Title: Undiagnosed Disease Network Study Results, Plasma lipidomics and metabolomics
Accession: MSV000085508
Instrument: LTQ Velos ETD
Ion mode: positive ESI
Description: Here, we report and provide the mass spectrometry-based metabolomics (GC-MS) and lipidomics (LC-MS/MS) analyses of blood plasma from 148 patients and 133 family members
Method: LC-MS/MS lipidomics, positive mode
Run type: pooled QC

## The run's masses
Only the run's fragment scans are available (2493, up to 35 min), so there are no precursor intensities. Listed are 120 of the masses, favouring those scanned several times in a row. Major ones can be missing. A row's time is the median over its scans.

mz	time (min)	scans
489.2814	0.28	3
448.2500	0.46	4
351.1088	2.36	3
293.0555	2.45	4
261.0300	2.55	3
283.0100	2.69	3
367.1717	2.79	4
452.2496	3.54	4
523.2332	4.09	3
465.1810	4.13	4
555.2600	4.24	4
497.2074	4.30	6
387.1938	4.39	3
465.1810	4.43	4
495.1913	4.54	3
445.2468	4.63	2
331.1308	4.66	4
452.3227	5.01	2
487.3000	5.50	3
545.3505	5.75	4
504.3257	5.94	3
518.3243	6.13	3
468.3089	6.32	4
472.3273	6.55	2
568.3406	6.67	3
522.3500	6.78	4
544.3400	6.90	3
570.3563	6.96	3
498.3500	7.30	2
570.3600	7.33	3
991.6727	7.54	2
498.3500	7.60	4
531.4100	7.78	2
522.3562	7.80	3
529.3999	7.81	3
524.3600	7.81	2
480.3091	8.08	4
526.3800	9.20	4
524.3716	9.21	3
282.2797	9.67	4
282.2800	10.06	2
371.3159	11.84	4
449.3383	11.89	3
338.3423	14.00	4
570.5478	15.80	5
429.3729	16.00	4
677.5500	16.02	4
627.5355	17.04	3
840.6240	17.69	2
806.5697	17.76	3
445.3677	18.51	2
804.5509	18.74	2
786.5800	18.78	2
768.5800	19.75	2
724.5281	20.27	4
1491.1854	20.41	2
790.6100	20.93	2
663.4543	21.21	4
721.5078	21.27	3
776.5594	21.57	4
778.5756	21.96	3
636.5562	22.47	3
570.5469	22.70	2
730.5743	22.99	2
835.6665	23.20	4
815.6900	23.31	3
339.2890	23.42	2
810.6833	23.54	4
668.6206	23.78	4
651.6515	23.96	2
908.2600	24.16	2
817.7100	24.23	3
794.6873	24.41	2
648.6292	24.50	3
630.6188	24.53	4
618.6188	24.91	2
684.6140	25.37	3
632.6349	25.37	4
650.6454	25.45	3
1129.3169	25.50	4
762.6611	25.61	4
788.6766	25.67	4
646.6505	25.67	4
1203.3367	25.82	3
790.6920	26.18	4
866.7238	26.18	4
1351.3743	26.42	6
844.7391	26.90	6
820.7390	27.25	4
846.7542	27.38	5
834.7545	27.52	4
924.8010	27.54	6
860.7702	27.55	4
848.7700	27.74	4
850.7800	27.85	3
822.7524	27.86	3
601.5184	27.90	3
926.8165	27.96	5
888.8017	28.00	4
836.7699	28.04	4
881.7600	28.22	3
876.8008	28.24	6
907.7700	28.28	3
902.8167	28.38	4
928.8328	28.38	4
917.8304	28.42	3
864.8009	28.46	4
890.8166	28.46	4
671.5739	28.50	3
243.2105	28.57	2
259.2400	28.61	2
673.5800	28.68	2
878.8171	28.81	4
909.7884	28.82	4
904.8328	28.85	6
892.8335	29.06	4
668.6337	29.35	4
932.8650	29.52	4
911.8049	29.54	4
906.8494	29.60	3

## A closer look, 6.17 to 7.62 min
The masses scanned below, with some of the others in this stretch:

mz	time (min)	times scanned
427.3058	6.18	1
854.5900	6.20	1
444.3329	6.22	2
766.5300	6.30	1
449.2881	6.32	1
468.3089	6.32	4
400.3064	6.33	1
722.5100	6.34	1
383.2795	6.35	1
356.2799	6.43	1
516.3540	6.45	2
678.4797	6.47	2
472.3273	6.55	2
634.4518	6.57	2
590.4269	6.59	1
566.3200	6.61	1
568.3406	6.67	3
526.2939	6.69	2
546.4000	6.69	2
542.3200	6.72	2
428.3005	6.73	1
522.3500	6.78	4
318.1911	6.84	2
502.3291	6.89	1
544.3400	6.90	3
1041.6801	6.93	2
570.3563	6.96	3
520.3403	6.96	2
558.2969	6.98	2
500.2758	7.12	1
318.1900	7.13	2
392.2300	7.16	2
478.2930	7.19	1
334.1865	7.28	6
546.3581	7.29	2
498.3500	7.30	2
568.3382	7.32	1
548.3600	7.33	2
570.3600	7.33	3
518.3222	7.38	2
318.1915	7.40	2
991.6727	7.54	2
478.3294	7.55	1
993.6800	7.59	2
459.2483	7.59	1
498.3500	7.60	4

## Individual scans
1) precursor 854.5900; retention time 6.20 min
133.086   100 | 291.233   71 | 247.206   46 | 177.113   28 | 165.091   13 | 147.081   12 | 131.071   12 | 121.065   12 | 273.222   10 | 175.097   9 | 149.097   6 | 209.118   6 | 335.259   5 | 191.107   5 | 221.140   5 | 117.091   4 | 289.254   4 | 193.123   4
Tentatively CCCCCCCCCc1ccc(OCCOCCOCCOCCOCCOCCOCCOCCOCCOCCOCCOCCOCCOCCO)cc1 or a related isomer (C43H80O15, [M+NH4]+). Estimated probability 0.52. Class: Phenol ethers.
Assigned peaks:
335.259 = C21H35O3+
291.233 = C19H31O2+
289.254 = C20H33O+
273.222 = C19H29O+
247.206 = C17H27O+
221.140 = C10H21O5+
209.118 = C12H17O3+
193.123 = C12H17O2+
191.107 = C12H15O2+
177.113 = C8H17O4+
175.097 = C8H15O4+
165.091 = C10H13O2+
149.097 = C10H13O+
147.081 = C10H11O+
133.086 = C6H13O3+
131.071 = C6H11O3+
121.065 = C8H9O+
117.091 = C6H13O2+
Possible structures for C43H80O15 [M+NH4]+ (probability):
CCCCCCCCCc1ccc(OCCOCCOCCOCCOCCOCCOCCOCCOCCOCCOCCOCCOCCOCCO)cc1: 0.23
CCC(C)CCC(CC)c1ccc(OCCOCCOCCOCCOCCOCCOCCOCCOCCOCCOCCOCCOCCOCCO)cc1: 0.04
CCCCCCC(C)(C)c1ccc(OCCOCCOCCOCCOCCOCCOCCOCCOCCOCCOCCOCCOCCOCCO)cc1: 0.03
not listed: 0.70

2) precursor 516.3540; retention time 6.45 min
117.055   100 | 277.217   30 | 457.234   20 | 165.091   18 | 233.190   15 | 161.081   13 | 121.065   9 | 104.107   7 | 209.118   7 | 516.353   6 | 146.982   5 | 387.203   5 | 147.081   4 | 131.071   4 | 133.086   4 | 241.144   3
Ion C27H50NO8+, likely [M+NH4]+ of C27H46O8; structure open. Estimated probability 0.98.
Assigned peaks:
516.353 = precursor
387.203 = C19H31O8+
277.217 = C18H29O2+
233.190 = C16H25O+
209.118 = C12H17O3+
165.091 = C10H13O2+
161.081 = C7H13O4+
147.081 = C10H11O+
121.065 = C8H9O+
117.055 = C5H9O3+
Possible structures for C27H46O8 [M+NH4]+ (probability):
COC(=O)COCCOCCOCCOCCOCCOc1ccc(C(C)(C)CC(C)(C)C)cc1 (in silico): 0.23
not listed: 0.77

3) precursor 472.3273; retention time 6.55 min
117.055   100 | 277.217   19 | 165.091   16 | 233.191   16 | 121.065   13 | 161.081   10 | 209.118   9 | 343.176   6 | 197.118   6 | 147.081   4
Ion C25H46NO7+, likely [M+NH4]+ of C25H42O7; structure open. Estimated probability 0.99. Class: Benzene and substituted derivatives.
Assigned peaks:
343.176 = C17H27O7+
277.217 = C18H29O2+
233.191 = C16H25O+
209.118 = C12H17O3+
197.118 = C11H17O3+
165.091 = C10H13O2+
161.081 = C7H13O4+
121.065 = C8H9O+
117.055 = C5H9O3+
Possible structures for C25H42O7 [M+NH4]+ (probability):
COC(=O)COCCOCCOCCOCCOc1ccc(C(C)(C)CC(C)(C)C)cc1 (in silico): 0.21
CCCCCCCCc1ccc(OCCOCCOCCOCCOCC(=O)OC)cc1: 0.04
not listed: 0.75

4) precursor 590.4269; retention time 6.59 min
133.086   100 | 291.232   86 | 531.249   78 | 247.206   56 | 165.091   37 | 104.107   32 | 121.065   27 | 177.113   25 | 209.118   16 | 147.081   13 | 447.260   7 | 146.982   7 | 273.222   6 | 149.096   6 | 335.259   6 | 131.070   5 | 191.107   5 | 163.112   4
Composition C31H60NO9+; not identified further. Estimated probability 0.98. Class: Phenol ethers.
Assigned peaks:
447.260 = C22H39O9+
291.232 = C19H31O2+
273.222 = C19H29O+
247.206 = C17H27O+
209.118 = C12H17O3+
191.107 = C12H15O2+
165.091 = C10H13O2+
163.112 = C11H15O+
149.096 = C10H13O+
147.081 = C10H11O+
131.070 = C6H11O3+
121.065 = C8H9O+

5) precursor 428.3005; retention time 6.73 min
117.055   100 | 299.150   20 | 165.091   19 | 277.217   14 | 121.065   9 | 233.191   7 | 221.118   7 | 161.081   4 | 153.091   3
Composition C23H42NO6+; not identified further. Estimated probability 1.00. Class: Benzene and substituted derivatives.
Assigned peaks:
299.150 = C15H23O6+
277.217 = C18H29O2+
233.191 = C16H25O+
221.118 = C13H17O3+
165.091 = C10H13O2+
161.081 = C7H13O4+
121.065 = C8H9O+
117.055 = C5H9O3+

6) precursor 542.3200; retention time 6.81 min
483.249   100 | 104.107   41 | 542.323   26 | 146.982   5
Ion C26H50NNaO7P+, likely [M+Na]+ of C26H50NO7P; structure open. Estimated probability 0.97. Class: Glycerophospholipids.
Assigned peaks:
542.323 = precursor
483.249 = C23H41NaO7P+ loss of C3H9N
146.982 = C2H5NaO4P+
104.107 = C5H14NO+

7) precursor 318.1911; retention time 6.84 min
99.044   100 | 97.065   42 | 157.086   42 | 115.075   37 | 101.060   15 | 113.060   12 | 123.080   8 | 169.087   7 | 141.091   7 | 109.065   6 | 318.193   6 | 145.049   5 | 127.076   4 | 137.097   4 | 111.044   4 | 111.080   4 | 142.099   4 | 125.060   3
Ion C15H28NO6+, likely [M+NH4]+ of C15H24O6; structure open. Estimated probability 0.88.
Assigned peaks:
318.193 = precursor
169.087 = C9H13O3+
157.086 = C8H13O3+
145.049 = C6H9O4+
141.091 = C8H13O2+
127.076 = C7H11O2+
123.080 = C8H11O+
115.075 = C6H11O2+
113.060 = C6H9O2+
109.065 = C7H9O+
101.060 = C5H9O2+
99.044 = C5H7O2+
97.065 = C6H9O+
Possible structures for C15H24O6 [M+NH4]+ (probability):
CC=COC1C(C2COC(C)(C)O2)OC2OC(C)(C)OC21: 0.11
not listed: 0.89

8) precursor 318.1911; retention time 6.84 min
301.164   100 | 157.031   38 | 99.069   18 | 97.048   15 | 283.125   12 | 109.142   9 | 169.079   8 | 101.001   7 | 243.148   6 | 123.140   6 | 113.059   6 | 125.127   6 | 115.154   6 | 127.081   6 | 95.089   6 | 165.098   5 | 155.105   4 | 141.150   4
Ion C15H28NO6+, likely [M+NH4]+ of C15H24O6; structure open. A better scan would help confirm this. Estimated probability 0.84.
Assigned peaks:
301.164 = C15H25O6+ loss of NH3
113.059 = C6H9O2+
Possible structures for C15H24O6 [M+NH4]+ (probability):
CC=COC1C(C2COC(C)(C)O2)OC2OC(C)(C)OC21: 0.10
not listed: 0.90

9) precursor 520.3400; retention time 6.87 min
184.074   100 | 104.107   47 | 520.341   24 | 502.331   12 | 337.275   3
LPC 18:2, C26H50NO7P, [M+H]+; lysophosphatidylcholine by its class-specific fragments. The chain is known only by its carbons and double bonds.
Assigned peaks:
520.341 = precursor
502.331 = C26H49NO6P+ loss of H2O
184.074 = C5H15NO4P+
104.107 = C5H14NO+

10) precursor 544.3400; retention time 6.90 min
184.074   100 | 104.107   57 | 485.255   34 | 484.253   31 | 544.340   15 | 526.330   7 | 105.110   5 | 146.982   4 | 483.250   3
Probably LPC 20:4, C28H50NO7P, as [M+H]+. Estimated probability 0.75.
Assigned peaks:
544.340 = precursor
526.330 = C28H49NO6P+ loss of H2O
184.074 = C5H15NO4P+
104.107 = C5H14NO+

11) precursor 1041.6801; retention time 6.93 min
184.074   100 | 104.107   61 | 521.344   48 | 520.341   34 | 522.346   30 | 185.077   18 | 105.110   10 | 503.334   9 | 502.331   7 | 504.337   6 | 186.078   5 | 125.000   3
Ion formula probably C52H101N2O14P2+. What was isolated is the M+2 isotope of that ion. Estimated probability 0.78.

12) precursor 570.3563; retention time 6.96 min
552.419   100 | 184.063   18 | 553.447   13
Ion formula probably C30H53NO7P+. A better scan would help confirm this. Some main peaks are unassigned, so the spectrum may be mixed.

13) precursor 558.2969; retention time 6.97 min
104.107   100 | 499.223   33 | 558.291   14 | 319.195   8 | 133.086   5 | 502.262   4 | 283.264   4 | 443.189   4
Appears at about the same time as scan 9, and together they fit one molecule, C26H50NO7P, as [M+H]+ there and [M+K]+ here. Without that clue: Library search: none. Candidate ion formulas, none certain: C23H49N3O8PS+ 0.12; C33H40N3O5+ 0.09. Precursor loses C3H9N to 499.223. Fragments with one fitting formula: 133.086 C6H13O3+, 104.107 C5H14NO+.

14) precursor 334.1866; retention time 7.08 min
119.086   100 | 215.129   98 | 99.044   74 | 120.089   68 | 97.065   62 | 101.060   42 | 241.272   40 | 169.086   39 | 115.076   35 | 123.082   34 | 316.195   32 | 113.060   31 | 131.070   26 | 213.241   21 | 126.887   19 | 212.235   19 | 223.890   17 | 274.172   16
Ion C15H28NO7+, likely [M+NH4]+ of C15H24O7; structure open. A better scan would help confirm this. Estimated probability 0.75.
Assigned peaks:
215.129 = C11H19O4+
169.086 = C9H13O3+
131.070 = C6H11O3+
123.082 = C8H11O+
119.086 = C9H11+
115.076 = C6H11O2+
113.060 = C6H9O2+
101.060 = C5H9O2+
99.044 = C5H7O2+
97.065 = C6H9O+

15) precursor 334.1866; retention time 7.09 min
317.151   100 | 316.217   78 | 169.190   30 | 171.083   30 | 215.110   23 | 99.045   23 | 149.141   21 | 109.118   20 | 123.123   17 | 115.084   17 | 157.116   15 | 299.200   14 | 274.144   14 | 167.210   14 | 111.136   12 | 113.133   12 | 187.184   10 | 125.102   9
Ion formula probably C15H28NO7+. A better scan would help confirm this.

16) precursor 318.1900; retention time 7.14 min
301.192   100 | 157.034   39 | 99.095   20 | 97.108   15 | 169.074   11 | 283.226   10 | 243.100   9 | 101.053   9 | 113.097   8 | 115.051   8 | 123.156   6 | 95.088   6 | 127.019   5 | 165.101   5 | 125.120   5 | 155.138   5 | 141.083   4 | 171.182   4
Composition C15H28NO6+; not identified further. A better scan would help confirm this. Some main peaks are unassigned, so the spectrum may be mixed.

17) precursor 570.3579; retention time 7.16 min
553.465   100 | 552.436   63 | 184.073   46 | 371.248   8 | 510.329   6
Ion formula probably C30H53NO7P+. Some main peaks are unassigned, so the spectrum may be mixed.

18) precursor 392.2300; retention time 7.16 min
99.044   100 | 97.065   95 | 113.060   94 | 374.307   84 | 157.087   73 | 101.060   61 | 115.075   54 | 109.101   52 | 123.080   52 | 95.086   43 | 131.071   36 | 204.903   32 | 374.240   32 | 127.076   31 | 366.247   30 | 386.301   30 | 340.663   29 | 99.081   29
Ion formula probably C18H34NO8+. A better scan would help confirm this. Estimated probability 0.75.
Assigned peaks:
157.087 = C8H13O3+
131.071 = C6H11O3+
127.076 = C7H11O2+
123.080 = C8H11O+
115.075 = C6H11O2+
113.060 = C6H9O2+
109.101 = C8H13+
101.060 = C5H9O2+
99.081 = C6H11O+
99.044 = C5H7O2+
97.065 = C6H9O+
95.086 = C7H11+

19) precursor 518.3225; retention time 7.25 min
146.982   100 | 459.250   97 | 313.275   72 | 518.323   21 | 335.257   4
Tentatively the lipid LPC 16:0 (C24H50NO7P, [M+Na]+). Estimated probability 0.64.
Assigned peaks:
518.323 = precursor
459.250 = C21H41NaO7P+ loss of C3H9N
313.275 = C19H37O3+
146.982 = C2H5NaO4P+

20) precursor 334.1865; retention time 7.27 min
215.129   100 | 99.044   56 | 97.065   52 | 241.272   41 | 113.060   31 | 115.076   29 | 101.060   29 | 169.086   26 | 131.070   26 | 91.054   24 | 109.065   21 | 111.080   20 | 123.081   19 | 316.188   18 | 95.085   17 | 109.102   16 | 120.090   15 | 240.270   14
Ion C15H28NO7+, likely [M+NH4]+ of C15H24O7; structure open. A better scan would help confirm this. Estimated probability 0.75.
Assigned peaks:
215.129 = C11H19O4+
169.086 = C9H13O3+
131.070 = C6H11O3+
123.081 = C8H11O+
115.076 = C6H11O2+
113.060 = C6H9O2+
111.080 = C7H11O+
109.102 = C8H13+
109.065 = C7H9O+
101.060 = C5H9O2+
99.044 = C5H7O2+
97.065 = C6H9O+
95.085 = C7H11+
91.054 = C7H7+

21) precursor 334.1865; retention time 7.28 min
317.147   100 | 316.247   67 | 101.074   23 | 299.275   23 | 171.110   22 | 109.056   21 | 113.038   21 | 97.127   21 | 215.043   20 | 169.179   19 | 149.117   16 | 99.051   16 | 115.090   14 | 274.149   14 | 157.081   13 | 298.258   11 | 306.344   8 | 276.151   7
Composition C15H28NO7+; not identified further. A better scan would help confirm this.

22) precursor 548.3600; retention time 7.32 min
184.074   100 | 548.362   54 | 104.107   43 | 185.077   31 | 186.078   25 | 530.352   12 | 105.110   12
Tentatively the lipid LPC 20:3 (C28H52NO7P, [M+H]+). What was isolated is the M+2 isotope of that ion. Estimated probability 0.56.

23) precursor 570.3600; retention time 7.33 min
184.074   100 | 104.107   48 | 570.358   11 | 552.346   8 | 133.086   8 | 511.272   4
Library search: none. Candidate ion formulas, none certain: C27H57NO7PS+ 0.12. Fragments with one fitting formula: 133.086 C6H13O3+, 104.107 C5H14NO+.

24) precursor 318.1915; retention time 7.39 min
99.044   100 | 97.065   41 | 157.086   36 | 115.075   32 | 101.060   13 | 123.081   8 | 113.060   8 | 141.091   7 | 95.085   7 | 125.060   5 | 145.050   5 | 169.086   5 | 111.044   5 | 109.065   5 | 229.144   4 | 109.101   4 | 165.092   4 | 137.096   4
Ion C15H28NO6+, likely [M+NH4]+ of C15H24O6; structure open. Estimated probability 0.87.
Assigned peaks:
229.144 = C12H21O4+ loss of C3H7NO2
169.086 = C9H13O3+
157.086 = C8H13O3+
145.050 = C6H9O4+
141.091 = C8H13O2+
125.060 = C7H9O2+
123.081 = C8H11O+
115.075 = C6H11O2+
113.060 = C6H9O2+
111.044 = C6H7O2+
109.065 = C7H9O+
101.060 = C5H9O2+
99.044 = C5H7O2+
97.065 = C6H9O+
95.085 = C7H11+
Possible structures for C15H24O6 [M+NH4]+ (probability):
CC=COC1C(C2COC(C)(C)O2)OC2OC(C)(C)OC21: 0.11
not listed: 0.89

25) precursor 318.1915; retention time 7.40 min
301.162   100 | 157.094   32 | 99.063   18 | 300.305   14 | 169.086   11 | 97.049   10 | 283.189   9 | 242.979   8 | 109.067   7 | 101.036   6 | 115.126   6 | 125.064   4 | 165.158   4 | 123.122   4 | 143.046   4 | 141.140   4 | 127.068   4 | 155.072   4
Composition C15H28NO6+; not identified further. A better scan would help confirm this.

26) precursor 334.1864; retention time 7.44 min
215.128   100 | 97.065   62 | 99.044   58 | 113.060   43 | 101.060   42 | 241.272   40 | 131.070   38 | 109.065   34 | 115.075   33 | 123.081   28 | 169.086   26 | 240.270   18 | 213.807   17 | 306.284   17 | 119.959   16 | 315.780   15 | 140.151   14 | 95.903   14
Ion C15H28NO7+, likely [M+NH4]+ of C15H24O7; structure open. A better scan would help confirm this. Estimated probability 0.75.
Assigned peaks:
215.128 = C11H19O4+
169.086 = C9H13O3+
131.070 = C6H11O3+
123.081 = C8H11O+
115.075 = C6H11O2+
113.060 = C6H9O2+
109.065 = C7H9O+
101.060 = C5H9O2+
99.044 = C5H7O2+
97.065 = C6H9O+

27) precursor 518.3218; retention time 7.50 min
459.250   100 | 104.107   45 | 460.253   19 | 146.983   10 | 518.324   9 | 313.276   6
[M+Na]+ of LPC 16:0, C24H50NO7P. Estimated probability 0.96.
Assigned peaks:
518.324 = precursor
459.250 = C21H41NaO7P+ loss of C3H9N
313.276 = C19H37O3+
146.983 = C2H5NaO4P+
104.107 = C5H14NO+

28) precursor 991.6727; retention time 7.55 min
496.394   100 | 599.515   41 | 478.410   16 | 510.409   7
Composition C48H101N2O14P2+; not identified further. A better scan would help confirm this. Estimated probability 0.96.
Assigned peaks:
599.515 = C36H72O4P+
478.410 = C26H56NO6+

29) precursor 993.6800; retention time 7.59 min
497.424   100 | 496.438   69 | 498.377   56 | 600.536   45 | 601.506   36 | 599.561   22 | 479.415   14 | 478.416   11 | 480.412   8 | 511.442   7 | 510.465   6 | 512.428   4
Ion formula probably C48H101N2O14P2+. What was isolated is the M+2 isotope of that ion. Estimated probability 0.85.

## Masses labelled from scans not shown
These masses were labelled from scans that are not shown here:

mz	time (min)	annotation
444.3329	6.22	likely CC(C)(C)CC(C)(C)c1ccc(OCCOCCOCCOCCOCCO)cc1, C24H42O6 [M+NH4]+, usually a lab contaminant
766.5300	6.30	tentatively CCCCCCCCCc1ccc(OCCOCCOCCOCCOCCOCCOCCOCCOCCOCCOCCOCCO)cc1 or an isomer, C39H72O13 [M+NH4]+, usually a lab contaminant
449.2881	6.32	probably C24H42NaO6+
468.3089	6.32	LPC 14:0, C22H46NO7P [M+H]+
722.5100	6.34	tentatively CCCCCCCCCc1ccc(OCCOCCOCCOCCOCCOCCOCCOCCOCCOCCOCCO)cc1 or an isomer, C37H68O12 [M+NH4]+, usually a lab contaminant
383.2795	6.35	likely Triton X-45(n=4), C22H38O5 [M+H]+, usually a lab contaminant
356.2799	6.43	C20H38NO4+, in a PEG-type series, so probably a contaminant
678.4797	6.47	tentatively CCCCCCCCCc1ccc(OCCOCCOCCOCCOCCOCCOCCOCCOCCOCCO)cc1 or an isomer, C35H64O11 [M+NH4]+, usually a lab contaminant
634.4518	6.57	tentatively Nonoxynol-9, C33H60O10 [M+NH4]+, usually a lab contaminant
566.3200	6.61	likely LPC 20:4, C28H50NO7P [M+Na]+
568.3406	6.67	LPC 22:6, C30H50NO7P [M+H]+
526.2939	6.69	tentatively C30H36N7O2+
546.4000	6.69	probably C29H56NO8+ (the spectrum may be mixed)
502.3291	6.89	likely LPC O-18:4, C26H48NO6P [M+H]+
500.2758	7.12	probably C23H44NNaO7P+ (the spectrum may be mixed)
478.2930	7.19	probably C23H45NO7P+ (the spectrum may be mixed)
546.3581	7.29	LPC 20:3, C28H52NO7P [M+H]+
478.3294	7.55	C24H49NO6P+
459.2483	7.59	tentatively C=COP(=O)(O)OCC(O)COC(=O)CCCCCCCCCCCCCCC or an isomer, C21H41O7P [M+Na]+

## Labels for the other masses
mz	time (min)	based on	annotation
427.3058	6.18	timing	probably [M+H]+ of the molecule that gives 444.3329 (likely CC(C)(C)CC(C)(C)c1ccc(OCCOCCOCCOCCOCCO)cc1), usually a lab contaminant
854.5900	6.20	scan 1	tentatively CCCCCCCCCc1ccc(OCCOCCOCCOCCOCCOCCOCCOCCOCCOCCOCCOCCOCCOCCO)cc1 or an isomer, C43H80O15 [M+NH4]+, usually a lab contaminant
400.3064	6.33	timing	probably [M+NH4]+ of the molecule that gives 383.2795 (likely Triton X-45(n=4)), usually a lab contaminant
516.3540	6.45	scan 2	probably C27H46O8 [M+NH4]+
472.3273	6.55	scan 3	probably C25H42O7 [M+NH4]+
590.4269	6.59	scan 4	C31H60NO9+
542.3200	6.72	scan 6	probably C26H50NO7P [M+Na]+
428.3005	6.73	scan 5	C23H42NO6+
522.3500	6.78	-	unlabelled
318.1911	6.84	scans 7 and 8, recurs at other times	probably C15H24O6 [M+NH4]+ (perhaps background, or a peak's tail)
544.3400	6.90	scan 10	likely LPC 20:4, C28H50NO7P [M+H]+
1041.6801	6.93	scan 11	perhaps an isotope peak of C52H101N2O14P2+
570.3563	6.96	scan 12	tentatively C30H53NO7P+ (the spectrum may be mixed)
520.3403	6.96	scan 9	LPC 18:2, C26H50NO7P [M+H]+
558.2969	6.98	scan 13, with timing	probably [M+K]+ of the molecule that gives 520.3403 (LPC 18:2)
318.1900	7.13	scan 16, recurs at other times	probably C15H28NO6+ (the spectrum may be mixed) (perhaps background, or a peak's tail)
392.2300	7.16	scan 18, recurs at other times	tentatively C18H34NO8+ (perhaps background, or a peak's tail)
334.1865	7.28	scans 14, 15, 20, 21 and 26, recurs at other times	probably C15H24O7 [M+NH4]+ (perhaps background, or a peak's tail)
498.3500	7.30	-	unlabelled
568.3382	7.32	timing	probably [M+Na]+ of the molecule that gives 546.3581 (LPC 20:3)
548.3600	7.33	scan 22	perhaps an isotope peak of C28H53NO7P+
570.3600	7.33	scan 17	tentatively C30H53NO7P+ (the spectrum may be mixed)
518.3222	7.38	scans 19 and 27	LPC 16:0, C24H50NO7P [M+Na]+
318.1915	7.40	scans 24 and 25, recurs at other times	probably C15H24O6 [M+NH4]+ (perhaps background, or a peak's tail)
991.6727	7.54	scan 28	probably C48H101N2O14P2+
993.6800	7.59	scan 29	perhaps an isotope peak of C48H101N2O14P2+
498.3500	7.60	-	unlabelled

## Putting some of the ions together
- At 6.22 min, 2 masses probably come from one molecule, likely CC(C)(C)CC(C)(C)c1ccc(OCCOCCOCCOCCOCCO)cc1 (C24H42O6), usually a lab contaminant: 444.3329 [M+NH4]+ and 427.3058 [M+H]+.
- At 6.35 min, 2 masses probably come from one molecule, likely Triton X-45(n=4) (C22H38O5), usually a lab contaminant: 383.2795 [M+H]+ and 400.3064 [M+NH4]+.
- At 6.96 min, 2 masses probably come from one molecule, LPC 18:2 (C26H50NO7P): 520.3403 [M+H]+ and 558.2969 [M+K]+.
- At 7.29 min, 2 masses probably come from one molecule, LPC 20:3 (C28H52NO7P): 546.3581 [M+H]+ and 568.3382 [M+Na]+.